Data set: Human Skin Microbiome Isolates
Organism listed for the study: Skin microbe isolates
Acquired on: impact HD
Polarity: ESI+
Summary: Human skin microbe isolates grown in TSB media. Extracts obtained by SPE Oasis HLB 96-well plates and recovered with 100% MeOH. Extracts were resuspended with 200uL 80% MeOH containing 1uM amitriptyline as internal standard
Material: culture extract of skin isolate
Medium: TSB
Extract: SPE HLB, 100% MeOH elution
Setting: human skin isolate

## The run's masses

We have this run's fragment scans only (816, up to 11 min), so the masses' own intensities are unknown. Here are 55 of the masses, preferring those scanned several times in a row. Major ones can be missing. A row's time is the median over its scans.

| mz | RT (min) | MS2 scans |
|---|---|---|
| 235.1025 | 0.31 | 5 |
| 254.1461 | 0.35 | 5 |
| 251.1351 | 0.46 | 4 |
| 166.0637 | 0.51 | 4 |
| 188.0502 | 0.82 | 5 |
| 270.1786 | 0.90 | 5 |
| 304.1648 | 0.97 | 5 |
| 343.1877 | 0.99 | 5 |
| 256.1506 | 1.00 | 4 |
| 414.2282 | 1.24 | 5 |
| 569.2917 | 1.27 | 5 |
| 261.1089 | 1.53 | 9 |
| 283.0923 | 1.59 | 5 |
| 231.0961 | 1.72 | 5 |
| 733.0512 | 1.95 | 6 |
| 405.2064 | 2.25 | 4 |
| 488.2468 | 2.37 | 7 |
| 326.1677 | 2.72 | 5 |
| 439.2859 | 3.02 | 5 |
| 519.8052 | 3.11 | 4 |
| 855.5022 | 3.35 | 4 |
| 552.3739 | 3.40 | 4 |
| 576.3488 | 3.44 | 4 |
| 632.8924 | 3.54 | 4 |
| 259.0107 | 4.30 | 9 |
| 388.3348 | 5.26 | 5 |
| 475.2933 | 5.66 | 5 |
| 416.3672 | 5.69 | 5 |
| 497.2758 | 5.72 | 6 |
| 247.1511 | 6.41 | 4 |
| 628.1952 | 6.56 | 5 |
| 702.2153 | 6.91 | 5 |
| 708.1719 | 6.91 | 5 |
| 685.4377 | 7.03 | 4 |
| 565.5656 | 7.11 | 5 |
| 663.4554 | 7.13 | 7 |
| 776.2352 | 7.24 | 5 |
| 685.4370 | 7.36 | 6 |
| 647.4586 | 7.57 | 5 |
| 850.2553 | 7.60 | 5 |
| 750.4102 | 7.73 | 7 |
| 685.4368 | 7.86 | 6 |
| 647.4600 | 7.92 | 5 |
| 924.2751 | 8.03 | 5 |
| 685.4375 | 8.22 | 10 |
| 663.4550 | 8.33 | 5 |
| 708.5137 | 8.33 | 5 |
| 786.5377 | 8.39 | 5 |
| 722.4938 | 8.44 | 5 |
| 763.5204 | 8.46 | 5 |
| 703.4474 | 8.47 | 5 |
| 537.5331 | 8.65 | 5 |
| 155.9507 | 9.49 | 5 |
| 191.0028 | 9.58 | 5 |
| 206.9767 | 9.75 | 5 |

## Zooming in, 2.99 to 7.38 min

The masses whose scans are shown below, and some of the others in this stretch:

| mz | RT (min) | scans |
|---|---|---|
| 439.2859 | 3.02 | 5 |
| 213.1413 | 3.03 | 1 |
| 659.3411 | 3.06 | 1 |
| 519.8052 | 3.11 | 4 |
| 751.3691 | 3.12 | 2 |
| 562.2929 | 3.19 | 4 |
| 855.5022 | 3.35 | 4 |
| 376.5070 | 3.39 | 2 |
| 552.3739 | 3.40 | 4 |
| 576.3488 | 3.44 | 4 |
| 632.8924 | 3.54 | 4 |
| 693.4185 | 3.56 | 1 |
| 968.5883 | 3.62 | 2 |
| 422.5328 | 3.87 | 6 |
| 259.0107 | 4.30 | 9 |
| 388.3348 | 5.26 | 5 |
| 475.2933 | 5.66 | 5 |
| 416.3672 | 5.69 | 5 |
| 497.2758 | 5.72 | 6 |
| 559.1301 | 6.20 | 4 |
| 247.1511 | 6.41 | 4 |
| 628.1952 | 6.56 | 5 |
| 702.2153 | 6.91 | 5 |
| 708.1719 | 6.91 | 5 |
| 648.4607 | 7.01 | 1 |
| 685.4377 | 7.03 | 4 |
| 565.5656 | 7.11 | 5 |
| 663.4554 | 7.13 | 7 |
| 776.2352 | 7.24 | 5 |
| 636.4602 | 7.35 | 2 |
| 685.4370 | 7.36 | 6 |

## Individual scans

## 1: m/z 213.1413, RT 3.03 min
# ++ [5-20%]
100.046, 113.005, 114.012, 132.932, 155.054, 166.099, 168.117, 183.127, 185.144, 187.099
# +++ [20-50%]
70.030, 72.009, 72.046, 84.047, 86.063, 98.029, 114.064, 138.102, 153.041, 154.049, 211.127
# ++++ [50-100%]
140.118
No confident match or formula.

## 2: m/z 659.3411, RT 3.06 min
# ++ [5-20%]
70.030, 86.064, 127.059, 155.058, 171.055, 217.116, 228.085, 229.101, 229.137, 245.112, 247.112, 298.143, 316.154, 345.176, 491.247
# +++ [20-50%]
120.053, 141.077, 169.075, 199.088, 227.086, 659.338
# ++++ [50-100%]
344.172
Tentative composition C32H47N6O9+. The call may need more than this one scan.
Peaks:
- 659.338 precursor
- 491.247 C19H35N6O9+ (loss of C13H12)
- 344.172 C17H22N5O3+
- 316.154 C18H22NO4+
- 298.143 C18H20NO3+
- 247.112 C18H15O+
- 245.112 C8H15N5O4+•
- 229.101 C18H13+
- 227.086 C18H11+
- 171.055 C10H7N2O+
- 155.058 C7H9NO3+•
- 141.077 C5H9N4O+
Possible structures for C32H46N6O9 [M+H]+ (probability):
- CC(N)C(=O)N1CCCC1C(=O)NC(Cc1ccccc1)C(=O)N1CCCC1C(=O)NC(CCC(=O)O)C(=O)NC(C(=O)O)C(C)C (in silico): 0.15
- not listed: 0.85

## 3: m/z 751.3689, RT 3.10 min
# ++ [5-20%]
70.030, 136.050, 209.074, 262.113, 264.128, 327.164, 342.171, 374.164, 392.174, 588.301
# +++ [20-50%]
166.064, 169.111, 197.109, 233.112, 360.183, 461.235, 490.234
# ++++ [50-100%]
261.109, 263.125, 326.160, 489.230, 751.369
Tentative composition C38H51N6O10+. The call may need more than this one scan.
Peaks:
- 751.369 precursor
- 588.301 C29H42N5O8+ (loss of C9H9NO2)
- 489.230 C19H33N6O9+
- 461.235 C18H33N6O8+
- 263.125 C11H15N6O2+
- 136.050 C6H6N3O+
Possible structures for C38H50N6O10 [M+H]+ (probability):
- CC(C)C(NC(=O)C1CCCN1C(=O)C(N)Cc1ccc(O)cc1)C(=O)NC(CCC(=O)O)C(=O)N1CCCC1C(=O)NC(Cc1ccccc1)C(=O)O: 0.49
- not listed: 0.51

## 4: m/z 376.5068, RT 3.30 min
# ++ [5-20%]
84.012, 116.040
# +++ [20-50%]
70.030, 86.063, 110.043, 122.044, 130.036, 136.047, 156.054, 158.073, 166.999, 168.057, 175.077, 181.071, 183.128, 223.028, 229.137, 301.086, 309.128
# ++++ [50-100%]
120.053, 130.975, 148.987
Likely inorganic or metal-containing ion. A better scan would help confirm this.

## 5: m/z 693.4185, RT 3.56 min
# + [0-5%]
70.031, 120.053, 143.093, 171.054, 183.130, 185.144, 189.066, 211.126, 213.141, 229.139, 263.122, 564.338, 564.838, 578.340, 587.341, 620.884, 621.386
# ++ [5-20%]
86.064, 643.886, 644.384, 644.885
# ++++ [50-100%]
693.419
Small ions: 143.093 C5H11N4O+.

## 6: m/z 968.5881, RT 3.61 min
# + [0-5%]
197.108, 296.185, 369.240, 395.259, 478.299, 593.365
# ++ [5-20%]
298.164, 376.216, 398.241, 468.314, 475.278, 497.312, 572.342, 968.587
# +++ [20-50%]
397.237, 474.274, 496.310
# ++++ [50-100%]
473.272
Likely formula C49H77N9O11 ([M+H]+, ion C49H78N9O11+). Likely class: Polypeptides.
Peaks:
- 968.587 precursor
- 478.299 C19H40N7O7+
- 376.216 C10H30N7O8+
- 298.164 C15H24NO5+
Possible structures for C49H77N9O11 [M+H]+ (probability):
- CC(C)CC(NC(=O)C(Cc1ccccc1)NC(=O)C1CCCN1C(=O)C1CCCN1C(=O)C(NC(=O)C(NC(=O)C(NC(=O)C1CCCN1C(=O)C(N)C(C)O)C(C)C)C(C)C)C(C)C)C(=O)O: 0.38
- not listed: 0.62

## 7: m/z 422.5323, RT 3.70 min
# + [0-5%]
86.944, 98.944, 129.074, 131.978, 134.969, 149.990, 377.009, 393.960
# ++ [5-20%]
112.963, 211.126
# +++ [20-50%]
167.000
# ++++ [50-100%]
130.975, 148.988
Likely inorganic or metal-containing ion.

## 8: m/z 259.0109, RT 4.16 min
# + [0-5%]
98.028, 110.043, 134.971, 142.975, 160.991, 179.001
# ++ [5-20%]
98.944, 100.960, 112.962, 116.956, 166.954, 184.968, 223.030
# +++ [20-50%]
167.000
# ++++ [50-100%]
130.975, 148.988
Likely inorganic or metal-containing ion. A better scan would help confirm this.

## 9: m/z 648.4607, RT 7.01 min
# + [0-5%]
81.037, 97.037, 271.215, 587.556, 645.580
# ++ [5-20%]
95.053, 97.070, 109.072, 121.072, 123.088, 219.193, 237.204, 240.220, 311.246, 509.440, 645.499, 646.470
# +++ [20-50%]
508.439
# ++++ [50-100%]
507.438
Lipid: PE 29:1 (C34H66NO8P, [M+H]+).

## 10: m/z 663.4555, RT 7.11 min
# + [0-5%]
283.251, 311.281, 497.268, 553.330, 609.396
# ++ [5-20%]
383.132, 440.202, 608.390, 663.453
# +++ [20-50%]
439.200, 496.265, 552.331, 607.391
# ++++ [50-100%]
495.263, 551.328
Putatively Tris(2,4-di-tert-butylphenyl)phosphate (C42H63O4P, [M+H]+): c1cc(OP(=O)(Oc2ccc(C(C)(C)C)cc2C(C)(C)C)Oc2ccc(C(C)(C)C)cc2C(C)(C)C)c(C(C)(C)C)cc1C(C)(C)C. Belongs to Organic acids and derivatives / Organic phosphoric acids and derivatives.
Peaks:
- 663.453 precursor
- 607.391 C38H56O4P+ (loss of C4H8)
- 551.328 C34H48O4P+ (loss of C8H16)

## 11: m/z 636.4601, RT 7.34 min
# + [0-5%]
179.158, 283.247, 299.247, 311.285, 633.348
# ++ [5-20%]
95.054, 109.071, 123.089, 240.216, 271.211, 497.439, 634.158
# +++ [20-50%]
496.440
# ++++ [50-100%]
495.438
PE 28:0, C33H66NO8P, [M+H]+; phosphatidylethanolamine by its class-specific fragments.

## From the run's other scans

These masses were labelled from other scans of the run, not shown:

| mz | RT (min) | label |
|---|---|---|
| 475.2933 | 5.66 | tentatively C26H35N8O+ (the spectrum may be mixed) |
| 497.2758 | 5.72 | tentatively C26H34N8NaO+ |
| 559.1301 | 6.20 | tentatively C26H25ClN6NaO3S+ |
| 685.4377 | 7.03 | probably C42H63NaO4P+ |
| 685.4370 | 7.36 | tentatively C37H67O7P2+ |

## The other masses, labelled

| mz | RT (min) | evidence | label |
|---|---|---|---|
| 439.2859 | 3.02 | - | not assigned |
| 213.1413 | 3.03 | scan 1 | not assigned |
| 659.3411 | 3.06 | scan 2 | tentatively C32H47N6O9+ |
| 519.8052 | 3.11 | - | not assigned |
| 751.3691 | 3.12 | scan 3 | tentatively C38H51N6O10+ |
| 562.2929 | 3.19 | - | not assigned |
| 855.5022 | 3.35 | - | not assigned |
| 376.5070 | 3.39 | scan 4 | probably an inorganic or metal-containing ion |
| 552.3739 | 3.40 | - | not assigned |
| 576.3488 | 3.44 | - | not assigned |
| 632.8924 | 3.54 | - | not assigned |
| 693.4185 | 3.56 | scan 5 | not assigned |
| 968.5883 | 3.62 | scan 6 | probably C49H77N9O11 [M+H]+ |
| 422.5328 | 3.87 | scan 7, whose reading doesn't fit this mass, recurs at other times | not assigned (perhaps background, or a peak's tail) |
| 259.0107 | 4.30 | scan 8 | probably an inorganic or metal-containing ion |
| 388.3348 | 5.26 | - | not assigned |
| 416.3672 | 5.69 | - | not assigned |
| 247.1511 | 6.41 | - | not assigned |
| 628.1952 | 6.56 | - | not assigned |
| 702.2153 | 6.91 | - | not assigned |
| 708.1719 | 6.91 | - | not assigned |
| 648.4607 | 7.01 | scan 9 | PE 29:1, C34H66NO8P [M+H]+ |
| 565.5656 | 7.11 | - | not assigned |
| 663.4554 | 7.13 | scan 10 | putatively Tris(2,4-di-tert-butylphenyl)phosphate, C42H63O4P [M+H]+, usually a lab contaminant |
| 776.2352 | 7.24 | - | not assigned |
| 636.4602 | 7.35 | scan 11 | PE 28:0, C33H66NO8P [M+H]+ |